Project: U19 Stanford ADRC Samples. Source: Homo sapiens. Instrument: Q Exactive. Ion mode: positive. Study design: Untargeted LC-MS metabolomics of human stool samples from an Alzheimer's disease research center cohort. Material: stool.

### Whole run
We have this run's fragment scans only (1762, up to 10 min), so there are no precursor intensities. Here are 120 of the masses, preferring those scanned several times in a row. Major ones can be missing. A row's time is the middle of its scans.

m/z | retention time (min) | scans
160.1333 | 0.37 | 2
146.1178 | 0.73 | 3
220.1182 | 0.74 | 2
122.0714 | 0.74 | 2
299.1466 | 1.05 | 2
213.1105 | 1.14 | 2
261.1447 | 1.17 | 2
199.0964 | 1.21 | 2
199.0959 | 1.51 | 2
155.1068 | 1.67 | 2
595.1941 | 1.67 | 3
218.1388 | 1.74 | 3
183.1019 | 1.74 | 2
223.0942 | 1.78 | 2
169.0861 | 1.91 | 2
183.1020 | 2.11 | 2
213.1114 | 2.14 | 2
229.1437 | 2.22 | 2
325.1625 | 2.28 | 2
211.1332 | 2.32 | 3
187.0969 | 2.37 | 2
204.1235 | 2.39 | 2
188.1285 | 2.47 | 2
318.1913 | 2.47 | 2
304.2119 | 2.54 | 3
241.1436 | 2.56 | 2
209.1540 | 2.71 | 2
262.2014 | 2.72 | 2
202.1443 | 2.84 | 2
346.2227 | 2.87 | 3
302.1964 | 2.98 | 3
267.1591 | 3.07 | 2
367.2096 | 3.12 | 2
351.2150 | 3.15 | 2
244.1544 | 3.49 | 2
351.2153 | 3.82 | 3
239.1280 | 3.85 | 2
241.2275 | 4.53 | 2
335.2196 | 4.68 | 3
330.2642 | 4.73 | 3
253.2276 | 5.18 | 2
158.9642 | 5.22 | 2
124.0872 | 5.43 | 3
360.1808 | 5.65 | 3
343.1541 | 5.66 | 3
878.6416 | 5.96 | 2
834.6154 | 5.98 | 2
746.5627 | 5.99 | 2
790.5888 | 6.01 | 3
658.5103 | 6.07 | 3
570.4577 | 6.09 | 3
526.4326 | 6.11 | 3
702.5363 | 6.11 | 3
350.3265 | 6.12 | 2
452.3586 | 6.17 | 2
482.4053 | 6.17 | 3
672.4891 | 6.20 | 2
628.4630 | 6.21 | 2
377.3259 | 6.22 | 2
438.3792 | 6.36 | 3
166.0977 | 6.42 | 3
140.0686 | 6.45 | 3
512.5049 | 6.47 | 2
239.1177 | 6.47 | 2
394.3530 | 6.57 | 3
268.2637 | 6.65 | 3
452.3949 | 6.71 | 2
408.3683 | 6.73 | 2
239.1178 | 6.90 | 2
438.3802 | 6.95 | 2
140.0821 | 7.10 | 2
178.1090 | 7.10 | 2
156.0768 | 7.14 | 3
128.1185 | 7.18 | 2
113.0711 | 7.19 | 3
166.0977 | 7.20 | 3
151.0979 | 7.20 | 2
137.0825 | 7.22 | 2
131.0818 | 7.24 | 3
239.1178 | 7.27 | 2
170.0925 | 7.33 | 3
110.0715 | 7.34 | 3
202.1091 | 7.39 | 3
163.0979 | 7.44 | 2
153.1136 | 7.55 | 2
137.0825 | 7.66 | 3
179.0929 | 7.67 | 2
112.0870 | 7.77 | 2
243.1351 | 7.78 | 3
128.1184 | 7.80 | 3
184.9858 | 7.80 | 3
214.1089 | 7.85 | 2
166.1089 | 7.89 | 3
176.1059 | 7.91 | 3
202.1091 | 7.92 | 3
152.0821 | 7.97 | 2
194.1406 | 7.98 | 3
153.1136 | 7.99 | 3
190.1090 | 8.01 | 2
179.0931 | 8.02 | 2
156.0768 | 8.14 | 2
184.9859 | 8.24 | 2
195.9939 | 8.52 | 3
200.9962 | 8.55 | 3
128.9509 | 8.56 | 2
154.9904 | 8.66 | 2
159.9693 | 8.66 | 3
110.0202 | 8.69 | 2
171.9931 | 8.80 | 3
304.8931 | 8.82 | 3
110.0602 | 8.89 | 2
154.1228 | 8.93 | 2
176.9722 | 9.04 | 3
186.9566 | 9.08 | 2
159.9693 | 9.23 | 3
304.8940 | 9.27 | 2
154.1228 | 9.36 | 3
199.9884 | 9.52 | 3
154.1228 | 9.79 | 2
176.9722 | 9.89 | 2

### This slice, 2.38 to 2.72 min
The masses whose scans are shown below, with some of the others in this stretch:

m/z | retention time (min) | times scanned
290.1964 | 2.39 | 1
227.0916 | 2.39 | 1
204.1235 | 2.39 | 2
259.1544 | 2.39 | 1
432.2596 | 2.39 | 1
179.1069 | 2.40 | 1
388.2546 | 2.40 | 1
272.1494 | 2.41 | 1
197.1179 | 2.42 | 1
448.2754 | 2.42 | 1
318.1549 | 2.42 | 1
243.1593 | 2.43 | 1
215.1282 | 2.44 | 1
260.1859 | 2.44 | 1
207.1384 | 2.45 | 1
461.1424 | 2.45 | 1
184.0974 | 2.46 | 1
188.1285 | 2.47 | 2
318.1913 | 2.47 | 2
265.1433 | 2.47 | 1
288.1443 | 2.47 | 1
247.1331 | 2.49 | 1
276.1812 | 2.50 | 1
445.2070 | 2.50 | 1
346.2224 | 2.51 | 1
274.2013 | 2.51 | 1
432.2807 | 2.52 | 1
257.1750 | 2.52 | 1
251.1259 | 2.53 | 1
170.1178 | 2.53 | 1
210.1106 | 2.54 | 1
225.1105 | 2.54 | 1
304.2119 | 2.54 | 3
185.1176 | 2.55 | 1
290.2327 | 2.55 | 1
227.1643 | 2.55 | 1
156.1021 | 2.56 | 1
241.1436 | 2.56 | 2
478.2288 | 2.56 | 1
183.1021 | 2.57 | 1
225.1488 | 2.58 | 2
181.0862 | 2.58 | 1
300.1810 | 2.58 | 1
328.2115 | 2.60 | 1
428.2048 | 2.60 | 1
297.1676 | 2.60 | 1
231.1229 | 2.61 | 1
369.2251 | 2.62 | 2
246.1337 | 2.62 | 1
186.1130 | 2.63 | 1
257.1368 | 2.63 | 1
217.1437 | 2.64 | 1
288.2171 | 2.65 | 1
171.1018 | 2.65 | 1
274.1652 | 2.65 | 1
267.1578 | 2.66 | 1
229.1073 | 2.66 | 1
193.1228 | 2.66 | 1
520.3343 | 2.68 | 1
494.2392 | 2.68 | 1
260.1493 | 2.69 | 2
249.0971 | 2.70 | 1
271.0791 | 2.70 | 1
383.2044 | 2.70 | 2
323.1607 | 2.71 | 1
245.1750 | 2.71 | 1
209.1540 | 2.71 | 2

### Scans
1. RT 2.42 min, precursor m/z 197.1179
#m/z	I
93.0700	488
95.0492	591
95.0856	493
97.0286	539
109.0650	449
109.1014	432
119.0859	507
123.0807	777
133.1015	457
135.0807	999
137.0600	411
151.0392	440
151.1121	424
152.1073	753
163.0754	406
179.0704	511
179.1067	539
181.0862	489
Composition C11H17O3+; not identified further.
Fragment ions: 181.0862 C10H13O3+ (CH4 lost) | 179.1067 C11H15O2+ (H2O lost) | 163.0754 C10H11O2+ | 151.1121 C10H15O+ (CH2O2 lost) | 137.0600 C8H9O2+ (C3H8O lost) | 135.0807 C9H11O+ (C2H6O2 lost) | 133.1015 C10H13+ (CH2O2 + H2O lost) | 123.0807 C8H11O+ (C3H6O2 lost) | 119.0859 C9H11+ (C2H6O3 lost) | 109.1014 C8H13+ (C3H4O3 lost) | 109.0650 C7H9O+ (C4H8O2 lost) | 97.0286 C5H5O2+ | 95.0856 C7H11+ | 95.0492 C6H7O+ | 93.0700 C7H9+

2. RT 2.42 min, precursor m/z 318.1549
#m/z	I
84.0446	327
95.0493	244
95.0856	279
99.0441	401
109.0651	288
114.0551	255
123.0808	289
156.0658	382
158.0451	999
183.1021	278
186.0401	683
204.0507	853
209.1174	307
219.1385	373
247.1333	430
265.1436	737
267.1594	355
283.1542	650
Composition C14H24NO7+; not identified further.
Fragment ions: 209.1174 C12H17O3+ | 204.0507 C7H10NO6+ | 186.0401 C7H8NO5+ | 183.1021 C10H15O3+ | 158.0451 C6H8NO4+ | 156.0658 C7H10NO3+ | 123.0808 C8H11O+ | 114.0551 C5H8NO2+ | 109.0651 C7H9O+ | 99.0441 C5H7O2+ | 95.0856 C7H11+ | 95.0493 C6H7O+ | 84.0446 C4H6NO+

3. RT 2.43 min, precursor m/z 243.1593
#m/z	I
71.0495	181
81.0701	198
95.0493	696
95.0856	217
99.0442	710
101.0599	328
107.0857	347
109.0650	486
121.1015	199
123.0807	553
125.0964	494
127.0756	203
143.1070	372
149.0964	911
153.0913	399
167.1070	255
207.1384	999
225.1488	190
Composition C13H23O4+; not identified further.
Fragment ions: 225.1488 C13H21O3+ (H2O lost) | 207.1384 C13H19O2+ (2 H2O lost) | 167.1070 C10H15O2+ (C3H8O2 lost) | 153.0913 C9H13O2+ (C4H10O2 lost) | 149.0964 C10H13O+ | 143.1070 C8H15O2+ | 127.0756 C7H11O2+ | 125.0964 C8H13O+ | 123.0807 C8H11O+ | 121.1015 C9H13+ | 109.0650 C7H9O+ | 107.0857 C8H11+ | 101.0599 C5H9O2+ | 99.0442 C5H7O2+ | 95.0856 C7H11+ | 95.0493 C6H7O+ | 81.0701 C6H9+ | 71.0495 C4H7O+

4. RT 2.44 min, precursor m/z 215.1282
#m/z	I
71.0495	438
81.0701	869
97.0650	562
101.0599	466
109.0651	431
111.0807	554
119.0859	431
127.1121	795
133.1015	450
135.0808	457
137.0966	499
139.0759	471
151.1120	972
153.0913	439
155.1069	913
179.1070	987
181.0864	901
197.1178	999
Composition C11H19O4+; not identified further.
Fragment ions: 197.1178 C11H17O3+ (H2O lost) | 181.0864 C10H13O3+ | 179.1070 C11H15O2+ (2 H2O lost) | 155.1069 C9H15O2+ (C2H4O2 lost) | 153.0913 C9H13O2+ (C2H6O2 lost) | 151.1120 C10H15O+ (CH2O2 + H2O lost) | 139.0759 C8H11O2+ (C3H8O2 lost) | 137.0966 C9H13O+ (C2H6O3 lost) | 135.0808 C9H11O+ | 133.1015 C10H13+ | 127.1121 C8H15O+ (C3H4O3 lost) | 119.0859 C9H11+ | 111.0807 C7H11O+ | 109.0651 C7H9O+ | 101.0599 C5H9O2+ | 97.0650 C6H9O+ | 81.0701 C6H9+ | 71.0495 C4H7O+

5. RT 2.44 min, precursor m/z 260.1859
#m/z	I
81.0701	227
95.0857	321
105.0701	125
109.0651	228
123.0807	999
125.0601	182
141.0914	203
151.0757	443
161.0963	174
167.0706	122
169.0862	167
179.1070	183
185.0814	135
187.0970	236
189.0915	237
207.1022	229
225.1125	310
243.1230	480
Ion C13H26NO4+, likely [M+NH4]+ of C13H22O4; structure open.
Fragment ions: 187.0970 C9H15O4+ (C4H11N lost) | 179.1070 C11H15O2+ | 161.0963 C11H13O+ | 141.0914 C8H13O2+ | 125.0601 C7H9O2+ | 123.0807 C8H11O+ | 109.0651 C7H9O+ | 105.0701 C8H9+ | 95.0857 C7H11+ | 81.0701 C6H9+

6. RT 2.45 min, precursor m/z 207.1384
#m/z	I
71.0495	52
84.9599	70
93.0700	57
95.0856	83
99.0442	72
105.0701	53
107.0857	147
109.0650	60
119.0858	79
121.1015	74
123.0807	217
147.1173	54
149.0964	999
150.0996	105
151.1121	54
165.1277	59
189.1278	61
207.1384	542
Appears at about the same time as scan 5, and together they fit one molecule, C13H22O4, as [M+NH4]+ there and [M+H-2H2O]+ here. The ion is then C13H19O2+.
Fragment ions: 207.1384 C13H19O2+ (precursor) | 189.1278 C13H17O+ (H2O lost) | 165.1277 C11H17O+ (C2H2O lost) | 151.1121 C10H15O+ (C3H4O lost) | 149.0964 C10H13O+ (C3H6O lost) | 147.1173 C11H15+ (C2H4O2 lost) | 123.0807 C8H11O+ (C5H8O lost) | 121.1015 C9H13+ (C4H6O2 lost) | 119.0858 C9H11+ (C4H8O2 lost) | 109.0650 C7H9O+ (C6H10O lost) | 107.0857 C8H11+ | 105.0701 C8H9+ | 99.0442 C5H7O2+ | 95.0856 C7H11+ | 93.0700 C7H9+ | 71.0495 C4H7O+

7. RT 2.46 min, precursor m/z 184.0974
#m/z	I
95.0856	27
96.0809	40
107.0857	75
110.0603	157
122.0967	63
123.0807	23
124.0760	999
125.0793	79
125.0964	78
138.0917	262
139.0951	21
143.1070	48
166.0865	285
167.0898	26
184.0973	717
Ion C9H14NO3+, likely [M+H]+ of C9H13NO3; structure open.
Fragment ions: 184.0973 C9H14NO3+ (precursor) | 166.0865 C9H12NO2+ (H2O lost) | 138.0917 C8H12NO+ (CH2O2 lost) | 125.0964 C8H13O+ (CHNO2 lost) | 124.0760 C7H10NO+ (C2H4O2 lost) | 122.0967 C8H12N+ (CH2O3 lost) | 110.0603 C6H8NO+ (C3H6O2 lost) | 107.0857 C8H11+ (CH3NO3 lost) | 96.0809 C6H10N+ (C3H4O3 lost)
Possible structures for C9H13NO3 [M+H]+ (probability): CC1(C)OC(=O)C2C(=O)NCCC21, p=0.07 | O=C(O)CC12CCCN1C(=O)CC2 (in silico), p=0.04 | other, p=0.89

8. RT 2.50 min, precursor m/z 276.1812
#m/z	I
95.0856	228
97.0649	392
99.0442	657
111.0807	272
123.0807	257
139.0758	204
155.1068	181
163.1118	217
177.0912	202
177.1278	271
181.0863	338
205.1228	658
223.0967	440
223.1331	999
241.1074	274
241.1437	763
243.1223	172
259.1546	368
Ion C13H26NO5+, likely [M+NH4]+ of C13H22O5; structure open.
Fragment ions: 259.1546 C13H23O5+ (NH3 lost) | 241.1437 C13H21O4+ (H2O + NH3 lost) | 223.1331 C13H19O3+ (2 H2O + NH3 lost) | 205.1228 C13H17O2+ | 181.0863 C10H13O3+ | 177.1278 C12H17O+ | 177.0912 C11H13O2+ | 163.1118 C11H15O+ | 155.1068 C9H15O2+ | 139.0758 C8H11O2+ | 123.0807 C8H11O+ | 111.0807 C7H11O+ | 99.0442 C5H7O2+ | 97.0649 C6H9O+ | 95.0856 C7H11+

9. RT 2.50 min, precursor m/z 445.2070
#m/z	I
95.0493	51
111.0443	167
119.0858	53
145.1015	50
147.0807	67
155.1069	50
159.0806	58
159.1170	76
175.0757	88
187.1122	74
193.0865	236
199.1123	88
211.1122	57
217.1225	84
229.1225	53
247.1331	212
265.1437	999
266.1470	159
C21H32O10, [M+H]+, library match (level 2). SMILES CC(C=CC1(O)C2(C)COC1(C)CC(OC1OC(CO)C(O)C(O)C1O)C2)=CC(=O)O No standard was run, so an isomer is possible. Belongs to Prenol lipids.
Fragment ions: 265.1437 C15H21O4+ | 247.1331 C15H19O3+ | 229.1225 C15H17O2+ | 217.1225 C14H17O2+ | 211.1122 C15H15O+ | 199.1123 C14H15O+ | 193.0865 C11H13O3+ | 187.1122 C13H15O+ | 175.0757 C11H11O2+ | 159.1170 C12H15+ | 159.0806 C11H11O+ | 147.0807 C10H11O+ | 145.1015 C11H13+ | 119.0858 C9H11+ | 111.0443 C6H7O2+ | 95.0493 C6H7O+

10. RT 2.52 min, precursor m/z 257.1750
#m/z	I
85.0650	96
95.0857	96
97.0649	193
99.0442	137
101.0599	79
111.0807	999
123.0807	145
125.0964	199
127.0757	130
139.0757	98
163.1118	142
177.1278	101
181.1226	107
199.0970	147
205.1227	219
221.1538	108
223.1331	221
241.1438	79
Composition C14H25O4+; not identified further.
Fragment ions: 241.1438 C13H21O4+ (CH4 lost) | 223.1331 C13H19O3+ | 221.1538 C14H21O2+ (2 H2O lost) | 205.1227 C13H17O2+ | 199.0970 C10H15O4+ (C4H10 lost) | 181.1226 C11H17O2+ (C3H8O2 lost) | 177.1278 C12H17O+ | 163.1118 C11H15O+ | 139.0757 C8H11O2+ | 127.0757 C7H11O2+ | 125.0964 C8H13O+ | 123.0807 C8H11O+ | 111.0807 C7H11O+ | 101.0599 C5H9O2+ | 99.0442 C5H7O2+ | 97.0649 C6H9O+ | 95.0857 C7H11+ | 85.0650 C5H9O+

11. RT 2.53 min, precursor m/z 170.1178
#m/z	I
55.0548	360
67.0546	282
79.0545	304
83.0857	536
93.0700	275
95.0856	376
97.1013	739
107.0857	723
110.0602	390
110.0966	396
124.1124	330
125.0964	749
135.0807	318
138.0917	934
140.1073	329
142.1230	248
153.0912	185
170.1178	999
Composition C9H16NO2+; not identified further.
Fragment ions: 170.1178 C9H16NO2+ (precursor) | 153.0912 C9H13O2+ (NH3 lost) | 142.1230 C8H16NO+ (CO lost) | 140.1073 C8H14NO+ (CH2O lost) | 138.0917 C8H12NO+ (CH4O lost) | 135.0807 C9H11O+ (H2O + NH3 lost) | 125.0964 C8H13O+ (CH3NO lost) | 124.1124 C8H14N+ (CH2O2 lost) | 110.0966 C7H12N+ (C2H4O2 lost) | 110.0602 C6H8NO+ (C3H8O lost) | 107.0857 C8H11+ (CH5NO2 lost) | 97.1013 C7H13+ (C2H3NO2 lost) | 95.0856 C7H11+ (C2H5NO2 lost) | 93.0700 C7H9+ (C2H7NO2 lost) | 83.0857 C6H11+ (C3H5NO2 lost) | 79.0545 C6H7+ (C3H9NO2 lost) | 67.0546 C5H7+ | 55.0548 C4H7+

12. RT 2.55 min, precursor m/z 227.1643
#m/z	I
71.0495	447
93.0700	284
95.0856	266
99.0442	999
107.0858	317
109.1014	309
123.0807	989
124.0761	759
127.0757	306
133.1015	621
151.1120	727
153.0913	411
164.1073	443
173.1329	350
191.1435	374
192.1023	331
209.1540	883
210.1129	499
Composition C13H23O3+; not identified further.
Fragment ions: 209.1540 C13H21O2+ (H2O lost) | 191.1435 C13H19O+ (2 H2O lost) | 173.1329 C13H17+ (3 H2O lost) | 153.0913 C9H13O2+ (C4H10O lost) | 151.1120 C10H15O+ (C3H8O2 lost) | 133.1015 C10H13+ | 127.0757 C7H11O2+ | 123.0807 C8H11O+ | 109.1014 C8H13+ | 107.0858 C8H11+ | 99.0442 C5H7O2+ | 95.0856 C7H11+ | 93.0700 C7H9+ | 71.0495 C4H7O+

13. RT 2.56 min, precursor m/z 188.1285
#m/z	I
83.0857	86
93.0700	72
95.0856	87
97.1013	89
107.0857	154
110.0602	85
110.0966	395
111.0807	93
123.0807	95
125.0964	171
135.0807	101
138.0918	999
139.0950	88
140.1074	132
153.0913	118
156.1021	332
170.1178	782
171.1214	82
Ion C9H18NO3+, likely [M+H]+ of C9H17NO3; structure open.
Fragment ions: 170.1178 C9H16NO2+ (H2O lost) | 156.1021 C8H14NO2+ (CH4O lost) | 153.0913 C9H13O2+ (H2O + NH3 lost) | 140.1074 C8H14NO+ (CH4O2 lost) | 138.0918 C8H12NO+ | 135.0807 C9H11O+ (2 H2O + NH3 lost) | 125.0964 C8H13O+ (CH5NO2 lost) | 123.0807 C8H11O+ | 111.0807 C7H11O+ (C2H7NO2 lost) | 110.0966 C7H12N+ (C2H6O3 lost) | 110.0602 C6H8NO+ | 107.0857 C8H11+ | 97.1013 C7H13+ (C2H5NO3 lost) | 95.0856 C7H11+ (C2H7NO3 lost) | 93.0700 C7H9+ | 83.0857 C6H11+

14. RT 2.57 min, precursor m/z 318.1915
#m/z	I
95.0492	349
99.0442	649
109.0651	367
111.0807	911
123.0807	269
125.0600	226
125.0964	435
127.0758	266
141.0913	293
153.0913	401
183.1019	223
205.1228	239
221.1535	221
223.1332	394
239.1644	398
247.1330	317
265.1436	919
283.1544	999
Composition C15H28NO6+; not identified further.
Fragment ions: 283.1544 C15H23O5+ (H2O + NH3 lost) | 265.1436 C15H21O4+ (2 H2O + NH3 lost) | 247.1330 C15H19O3+ | 239.1644 C14H23O3+ (CH5NO3 lost) | 223.1332 C13H19O3+ | 221.1535 C14H21O2+ | 205.1228 C13H17O2+ | 183.1019 C10H15O3+ | 153.0913 C9H13O2+ | 141.0913 C8H13O2+ | 127.0758 C7H11O2+ | 125.0964 C8H13O+ | 125.0600 C7H9O2+ | 123.0807 C8H11O+ | 111.0807 C7H11O+ | 109.0651 C7H9O+ | 99.0442 C5H7O2+ | 95.0492 C6H7O+

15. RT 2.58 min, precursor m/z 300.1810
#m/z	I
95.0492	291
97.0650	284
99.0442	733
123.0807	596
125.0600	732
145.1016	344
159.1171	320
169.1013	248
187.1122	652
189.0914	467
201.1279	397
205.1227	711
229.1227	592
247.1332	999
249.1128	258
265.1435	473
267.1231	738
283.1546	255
Ion C15H26NO5+, likely [M+NH4]+ of C15H22O5; structure open.
Fragment ions: 283.1546 C15H23O5+ (NH3 lost) | 265.1435 C15H21O4+ (H2O + NH3 lost) | 247.1332 C15H19O3+ (2 H2O + NH3 lost) | 229.1227 C15H17O2+ | 205.1227 C13H17O2+ | 201.1279 C14H17O+ | 189.0914 C12H13O2+ | 187.1122 C13H15O+ | 169.1013 C13H13+ | 159.1171 C12H15+ | 145.1016 C11H13+ | 125.0600 C7H9O2+ | 123.0807 C8H11O+ | 99.0442 C5H7O2+ | 97.0650 C6H9O+ | 95.0492 C6H7O+

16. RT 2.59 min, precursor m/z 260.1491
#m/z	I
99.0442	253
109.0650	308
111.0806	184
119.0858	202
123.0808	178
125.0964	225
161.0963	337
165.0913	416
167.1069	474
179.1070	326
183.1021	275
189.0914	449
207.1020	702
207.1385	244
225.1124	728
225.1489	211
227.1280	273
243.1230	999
Ion C12H22NO5+, likely [M+NH4]+ of C12H18O5; structure open.
Fragment ions: 243.1230 C12H19O5+ (NH3 lost) | 225.1124 C12H17O4+ (H2O + NH3 lost) | 207.1020 C12H15O3+ (2 H2O + NH3 lost) | 189.0914 C12H13O2+ | 183.1021 C10H15O3+ (C2H7NO2 lost) | 179.1070 C11H15O2+ | 167.1069 C10H15O2+ (C2H7NO3 lost) | 165.0913 C10H13O2+ | 161.0963 C11H13O+ | 125.0964 C8H13O+ | 123.0808 C8H11O+ | 119.0858 C9H11+ | 111.0806 C7H11O+ | 109.0650 C7H9O+ | 99.0442 C5H7O2+

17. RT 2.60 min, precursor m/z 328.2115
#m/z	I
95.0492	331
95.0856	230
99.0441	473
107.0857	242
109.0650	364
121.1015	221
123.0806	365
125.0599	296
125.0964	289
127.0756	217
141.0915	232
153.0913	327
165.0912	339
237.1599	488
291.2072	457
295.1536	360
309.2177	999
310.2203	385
Tentative composition C17H30NO5+. This spectrum alone may not be enough to confirm it.
Fragment ions: 165.0912 C10H13O2+ | 153.0913 C9H13O2+ | 141.0915 C8H13O2+ | 127.0756 C7H11O2+ | 125.0964 C8H13O+ | 125.0599 C7H9O2+ | 123.0806 C8H11O+ | 121.1015 C9H13+ | 109.0650 C7H9O+ | 107.0857 C8H11+ | 99.0441 C5H7O2+ | 95.0856 C7H11+ | 95.0492 C6H7O+

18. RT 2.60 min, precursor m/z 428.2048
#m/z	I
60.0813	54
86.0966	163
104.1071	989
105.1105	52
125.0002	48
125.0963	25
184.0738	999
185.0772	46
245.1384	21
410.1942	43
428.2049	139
Likely the lipid LPC 9:1;O2 (C17H34NO9P, [M+H]+).
Fragment ions: 428.2049 C17H35NO9P+ (precursor) | 410.1942 C17H33NO8P+ (H2O lost) | 184.0738 C5H15NO4P+ | 125.0002 C2H6O4P+ | 104.1071 C5H14NO+ | 86.0966 C5H12N+ | 60.0813 C3H10N+

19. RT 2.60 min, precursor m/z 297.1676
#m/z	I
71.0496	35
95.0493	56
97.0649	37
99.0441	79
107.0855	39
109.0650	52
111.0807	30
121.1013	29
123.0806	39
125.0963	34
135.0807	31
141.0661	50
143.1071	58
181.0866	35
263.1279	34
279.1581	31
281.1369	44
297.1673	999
Neutral losses: H2O to 279.1581. Low-mass fragments fit 143.1071 C8H15O2+, 125.0963 C8H13O+, 121.1013 C9H13+, 111.0807 C7H11O+, 107.0855 C8H11+, 99.0441 C5H7O2+, 97.0649 C6H9O+, 95.0493 C6H7O+, 71.0496 C4H7O+. Ranked ion formulas (unconfirmed): C14H26NaO5+ 0.11. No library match.

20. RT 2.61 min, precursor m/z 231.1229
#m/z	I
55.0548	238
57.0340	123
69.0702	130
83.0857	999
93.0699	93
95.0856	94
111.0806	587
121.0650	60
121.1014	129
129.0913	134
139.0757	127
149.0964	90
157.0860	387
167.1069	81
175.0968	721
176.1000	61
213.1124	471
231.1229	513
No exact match. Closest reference: Suberyl glycine, O=C(O)CCCCCCC(=O)NCC(=O)O ([M+H]+ 232.1179), shifted by -0.9952 (+CH -N). Formula C11H18O5, [M+H]+. The scaffold is a hypothesis.
Fragment ions: 231.1229 C11H19O5+ (precursor) | 213.1124 C11H17O4+ (H2O lost) | 175.0968 C8H15O4+ (C3H4O lost) | 167.1069 C10H15O2+ (CH2O2 + H2O lost) | 157.0860 C8H13O3+ (C3H6O2 lost) | 149.0964 C10H13O+ | 139.0757 C8H11O2+ (C3H8O3 lost) | 129.0913 C7H13O2+ | 121.0650 C8H9O+ | 111.0806 C7H11O+ | 95.0856 C7H11+ | 93.0699 C7H9+ | 83.0857 C6H11+ | 69.0702 C5H9+ | 55.0548 C4H7+

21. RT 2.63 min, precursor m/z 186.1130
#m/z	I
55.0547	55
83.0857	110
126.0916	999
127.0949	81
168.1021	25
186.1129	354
Composition C9H16NO3+; not identified further.
Fragment ions: 186.1129 C9H16NO3+ (precursor) | 126.0916 C7H12NO+ (C2H4O2 lost) | 83.0857 C6H11+ | 55.0547 C4H7+

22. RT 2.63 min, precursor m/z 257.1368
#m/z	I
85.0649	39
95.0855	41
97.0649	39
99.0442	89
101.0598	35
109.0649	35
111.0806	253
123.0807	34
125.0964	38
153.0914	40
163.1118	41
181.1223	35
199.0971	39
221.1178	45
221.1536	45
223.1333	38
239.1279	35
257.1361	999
Tentative composition C16H18NO2+. What was isolated is the M+1 isotope of that ion.

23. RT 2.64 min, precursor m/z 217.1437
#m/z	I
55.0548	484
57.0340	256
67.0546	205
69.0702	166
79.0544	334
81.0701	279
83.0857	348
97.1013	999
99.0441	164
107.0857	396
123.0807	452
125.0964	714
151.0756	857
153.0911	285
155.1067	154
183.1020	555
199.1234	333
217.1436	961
A weak lead: MG 8:1, C11H20O4, [M+H]+.
Fragment ions: 217.1436 C11H21O4+ (precursor) | 183.1020 C10H15O3+ | 155.1067 C9H15O2+ (C2H6O2 lost) | 153.0911 C9H13O2+ | 151.0756 C9H11O2+ | 125.0964 C8H13O+ (C3H8O3 lost) | 123.0807 C8H11O+ | 107.0857 C8H11+ | 99.0441 C5H7O2+ | 97.1013 C7H13+ | 83.0857 C6H11+ | 81.0701 C6H9+ | 79.0544 C6H7+ | 69.0702 C5H9+ | 67.0546 C5H7+ | 57.0340 C3H5O+ | 55.0548 C4H7+

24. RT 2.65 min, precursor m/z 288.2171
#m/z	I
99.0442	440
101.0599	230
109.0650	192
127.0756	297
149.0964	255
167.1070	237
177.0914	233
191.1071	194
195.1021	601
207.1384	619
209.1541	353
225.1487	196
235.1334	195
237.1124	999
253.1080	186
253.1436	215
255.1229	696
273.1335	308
Tentative composition C15H30NO4+. This scan alone may not settle the call.
Fragment ions: 225.1487 C13H21O3+ | 209.1541 C13H21O2+ | 207.1384 C13H19O2+ | 149.0964 C10H13O+ | 127.0756 C7H11O2+ | 109.0650 C7H9O+ | 101.0599 C5H9O2+ | 99.0442 C5H7O2+

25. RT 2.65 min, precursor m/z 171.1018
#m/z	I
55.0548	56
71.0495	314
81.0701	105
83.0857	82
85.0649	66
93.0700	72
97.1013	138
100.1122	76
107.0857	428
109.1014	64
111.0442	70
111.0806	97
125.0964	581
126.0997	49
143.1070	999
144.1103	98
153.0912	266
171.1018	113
Composition C9H15O3+; not identified further.
Fragment ions: 171.1018 C9H15O3+ (precursor) | 153.0912 C9H13O2+ (H2O lost) | 143.1070 C8H15O2+ (CO lost) | 125.0964 C8H13O+ (CH2O2 lost) | 111.0806 C7H11O+ (C2H4O2 lost) | 111.0442 C6H7O2+ (C3H8O lost) | 109.1014 C8H13+ (CH2O3 lost) | 107.0857 C8H11+ (CH2O2 + H2O lost) | 97.1013 C7H13+ (C2H2O3 lost) | 93.0700 C7H9+ (C2H6O3 lost) | 85.0649 C5H9O+ (C4H6O2 lost) | 83.0857 C6H11+ (C3H4O3 lost) | 81.0701 C6H9+ (C3H6O3 lost) | 71.0495 C4H7O+ | 55.0548 C4H7+

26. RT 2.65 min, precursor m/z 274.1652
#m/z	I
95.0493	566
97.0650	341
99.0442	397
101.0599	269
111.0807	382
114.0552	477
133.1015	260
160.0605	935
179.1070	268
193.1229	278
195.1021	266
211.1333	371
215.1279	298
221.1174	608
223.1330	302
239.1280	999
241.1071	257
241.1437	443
Composition C13H24NO5+; not identified further.
Fragment ions: 239.1280 C13H19O4+ (H2O + NH3 lost) | 221.1174 C13H17O3+ (2 H2O + NH3 lost) | 215.1279 C11H19O4+ (C2H5NO lost) | 211.1333 C12H19O3+ (CH5NO2 lost) | 195.1021 C11H15O3+ | 193.1229 C12H17O2+ | 179.1070 C11H15O2+ | 160.0605 C6H10NO4+ | 133.1015 C10H13+ | 111.0807 C7H11O+ | 101.0599 C5H9O2+ | 99.0442 C5H7O2+ | 97.0650 C6H9O+ | 95.0493 C6H7O+

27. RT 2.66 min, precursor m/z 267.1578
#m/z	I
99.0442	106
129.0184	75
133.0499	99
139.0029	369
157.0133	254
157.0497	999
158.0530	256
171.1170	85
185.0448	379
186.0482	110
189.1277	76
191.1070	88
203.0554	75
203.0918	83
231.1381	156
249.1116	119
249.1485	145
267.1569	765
Tentative composition C13H24NaO4+. This scan alone may not settle the call.

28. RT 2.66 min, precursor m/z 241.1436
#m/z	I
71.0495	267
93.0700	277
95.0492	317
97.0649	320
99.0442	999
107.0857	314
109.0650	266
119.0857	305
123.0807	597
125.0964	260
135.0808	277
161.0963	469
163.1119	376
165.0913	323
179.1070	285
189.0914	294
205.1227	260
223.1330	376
Comes out with scan 8, and the two masses fit one molecule, C13H22O5, as [M+NH4]+ there and [M+H-H2O]+ here. The ion is then C13H21O4+.
Fragment ions: 223.1330 C13H19O3+ (H2O lost) | 205.1227 C13H17O2+ (2 H2O lost) | 189.0914 C12H13O2+ | 179.1070 C11H15O2+ (C2H6O2 lost) | 165.0913 C10H13O2+ (C3H8O2 lost) | 163.1119 C11H15O+ (C2H6O3 lost) | 161.0963 C11H13O+ | 135.0808 C9H11O+ | 125.0964 C8H13O+ | 123.0807 C8H11O+ | 119.0857 C9H11+ | 109.0650 C7H9O+ | 107.0857 C8H11+ | 99.0442 C5H7O2+ | 97.0649 C6H9O+ | 95.0492 C6H7O+ | 93.0700 C7H9+ | 71.0495 C4H7O+

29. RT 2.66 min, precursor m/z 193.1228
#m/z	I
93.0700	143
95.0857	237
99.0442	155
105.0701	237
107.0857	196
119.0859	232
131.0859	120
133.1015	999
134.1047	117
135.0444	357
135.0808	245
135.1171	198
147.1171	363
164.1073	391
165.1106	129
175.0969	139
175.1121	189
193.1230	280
Ion C12H17O2+, likely [M+H]+ of C12H16O2; structure open.
Fragment ions: 193.1230 C12H17O2+ (precursor) | 175.1121 C12H15O+ (H2O lost) | 147.1171 C11H15+ (CH2O2 lost) | 135.1171 C10H15+ (C2H2O2 lost) | 135.0808 C9H11O+ (C3H6O lost) | 135.0444 C8H7O2+ (C4H10 lost) | 133.1015 C10H13+ (C2H4O2 lost) | 131.0859 C10H11+ (C2H6O2 lost) | 119.0859 C9H11+ (C3H6O2 lost) | 107.0857 C8H11+ (C4H6O2 lost) | 105.0701 C8H9+ (C4H8O2 lost) | 99.0442 C5H7O2+ (C7H10 lost) | 95.0857 C7H11+ (C5H6O2 lost) | 93.0700 C7H9+

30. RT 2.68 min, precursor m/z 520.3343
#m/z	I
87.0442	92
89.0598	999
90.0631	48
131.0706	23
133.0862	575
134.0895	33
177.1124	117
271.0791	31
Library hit: undecaethylene glycol; C22H46O12; [M+NH4]+; OCCOCCOCCOCCOCCOCCOCCOCCOCCOCCOCCO. Class: Organic oxygen compounds / Organooxygen compounds.
Fragment ions: 177.1124 C8H17O4+ from *CCOCCOCCOCCO | 133.0862 C6H13O3+ from *CCOCCOCCO | 131.0706 C6H11O3+ | 89.0598 C4H9O2+ from *CCOCCO | 87.0442 C4H7O2+

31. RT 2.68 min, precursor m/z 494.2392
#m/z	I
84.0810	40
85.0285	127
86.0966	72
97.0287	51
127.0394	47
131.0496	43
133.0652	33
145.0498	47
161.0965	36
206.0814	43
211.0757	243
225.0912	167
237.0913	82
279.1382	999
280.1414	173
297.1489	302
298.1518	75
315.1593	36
Ion C25H36NO9+, likely [M+NH4]+ of C25H32O9; structure open.

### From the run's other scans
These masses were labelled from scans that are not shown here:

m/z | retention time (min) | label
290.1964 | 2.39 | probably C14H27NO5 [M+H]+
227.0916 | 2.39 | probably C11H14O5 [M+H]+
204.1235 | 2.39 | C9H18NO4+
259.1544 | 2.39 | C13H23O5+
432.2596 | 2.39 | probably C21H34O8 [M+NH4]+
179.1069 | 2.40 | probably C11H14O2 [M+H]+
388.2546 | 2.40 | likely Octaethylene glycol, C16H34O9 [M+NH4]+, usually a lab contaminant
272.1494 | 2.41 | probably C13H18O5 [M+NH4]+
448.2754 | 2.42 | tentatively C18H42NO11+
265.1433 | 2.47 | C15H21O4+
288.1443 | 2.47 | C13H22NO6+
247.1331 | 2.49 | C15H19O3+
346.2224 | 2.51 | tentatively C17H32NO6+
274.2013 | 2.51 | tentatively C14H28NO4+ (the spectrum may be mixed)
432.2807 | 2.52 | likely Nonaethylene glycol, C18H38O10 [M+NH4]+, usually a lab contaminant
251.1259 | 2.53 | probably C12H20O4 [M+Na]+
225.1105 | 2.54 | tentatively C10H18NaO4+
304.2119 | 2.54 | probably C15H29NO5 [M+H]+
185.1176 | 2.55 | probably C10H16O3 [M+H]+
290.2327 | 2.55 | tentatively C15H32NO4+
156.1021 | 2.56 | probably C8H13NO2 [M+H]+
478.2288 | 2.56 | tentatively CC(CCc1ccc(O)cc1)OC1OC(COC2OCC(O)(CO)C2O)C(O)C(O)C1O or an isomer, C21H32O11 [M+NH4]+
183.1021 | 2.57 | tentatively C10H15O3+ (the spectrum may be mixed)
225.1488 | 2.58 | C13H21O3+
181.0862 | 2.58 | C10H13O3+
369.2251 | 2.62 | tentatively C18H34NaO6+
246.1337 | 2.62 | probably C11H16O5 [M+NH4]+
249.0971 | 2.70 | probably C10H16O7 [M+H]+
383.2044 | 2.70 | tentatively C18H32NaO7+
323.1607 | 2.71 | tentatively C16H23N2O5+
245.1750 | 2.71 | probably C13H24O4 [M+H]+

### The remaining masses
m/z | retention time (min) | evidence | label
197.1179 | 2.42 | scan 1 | C11H17O3+
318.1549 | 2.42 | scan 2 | C14H24NO7+
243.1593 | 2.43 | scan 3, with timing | probably [M+H]+ of the molecule that gives 260.1859 (C13H22O4)
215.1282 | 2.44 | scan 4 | C11H19O4+
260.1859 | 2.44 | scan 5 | probably C13H22O4 [M+NH4]+
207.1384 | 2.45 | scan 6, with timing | probably [M+H-2H2O]+ of the molecule that gives 260.1859 (C13H22O4)
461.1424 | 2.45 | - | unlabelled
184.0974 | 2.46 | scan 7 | probably C9H13NO3 [M+H]+
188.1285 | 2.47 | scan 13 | probably C9H17NO3 [M+H]+
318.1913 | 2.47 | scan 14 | C15H28NO6+
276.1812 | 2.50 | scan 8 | probably C13H22O5 [M+NH4]+
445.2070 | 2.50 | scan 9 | putatively CC(C=CC1(O)C2(C)COC1(C)CC(OC1OC(CO)C(O)C(O)C1O)C2)=CC(=O)O or an isomer, C21H32O10 [M+H]+
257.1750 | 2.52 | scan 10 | C14H25O4+
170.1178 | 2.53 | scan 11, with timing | probably [M+H-H2O]+ of the molecule that gives 188.1285 (C9H17NO3)
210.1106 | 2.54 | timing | probably [M+Na]+ of the molecule that gives 188.1285 (C9H17NO3)
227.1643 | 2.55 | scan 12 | C13H23O3+
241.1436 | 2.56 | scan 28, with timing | probably [M+H-H2O]+ of the molecule that gives 276.1812 (C13H22O5)
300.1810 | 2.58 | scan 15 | probably C15H22O5 [M+NH4]+
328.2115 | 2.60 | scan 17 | tentatively C17H30NO5+
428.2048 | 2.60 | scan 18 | likely LPC 9:1;O2, C17H34NO9P [M+H]+
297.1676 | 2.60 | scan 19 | unlabelled
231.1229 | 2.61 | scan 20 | probably C11H18O5 [M+H]+
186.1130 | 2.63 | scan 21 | C9H16NO3+
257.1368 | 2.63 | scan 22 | perhaps an isotope peak of C16H18NO2+
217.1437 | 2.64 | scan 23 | tentatively MG 8:1, C11H20O4 [M+H]+
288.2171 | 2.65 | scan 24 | tentatively C15H30NO4+
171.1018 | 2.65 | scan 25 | C9H15O3+
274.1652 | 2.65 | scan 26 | C13H24NO5+
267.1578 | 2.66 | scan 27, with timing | probably [M+Na]+ of the molecule that gives 245.1750 (C13H24O4)
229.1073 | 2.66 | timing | probably [M+H]+ of the molecule that gives 246.1337 (C11H16O5)
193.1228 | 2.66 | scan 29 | probably C12H16O2 [M+H]+
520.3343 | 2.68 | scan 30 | putatively undecaethylene glycol, C22H46O12 [M+NH4]+, usually a lab contaminant
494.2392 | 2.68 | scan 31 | probably C25H32O9 [M+NH4]+
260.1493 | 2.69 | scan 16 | probably C12H18O5 [M+NH4]+
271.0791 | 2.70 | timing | probably [M+Na]+ of the molecule that gives 249.0971 (C10H16O7)
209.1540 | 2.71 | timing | probably [M+H-2H2O]+ of the molecule that gives 245.1750 (C13H24O4)

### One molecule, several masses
- At 2.44 min, 3 masses probably come from one molecule, C13H22O4: 260.1859 [M+NH4]+, 243.1593 [M+H]+ and 207.1384 [M+H-2H2O]+.
- At 2.47 min, 3 masses probably come from one molecule, C9H17NO3: 188.1285 [M+H]+, 210.1106 [M+Na]+ and 170.1178 [M+H-H2O]+.
- At 2.50 min, 2 masses probably come from one molecule, C13H22O5: 276.1812 [M+NH4]+ and 241.1436 [M+H-H2O]+.
- At 2.62 min, 2 masses probably come from one molecule, C11H16O5: 246.1337 [M+NH4]+ and 229.1073 [M+H]+.
- At 2.70 min, 2 masses probably come from one molecule, C10H16O7: 249.0971 [M+H]+ and 271.0791 [M+Na]+.
- At 2.71 min, 3 masses probably come from one molecule, C13H24O4: 245.1750 [M+H]+, 267.1578 [M+Na]+ and 209.1540 [M+H-2H2O]+.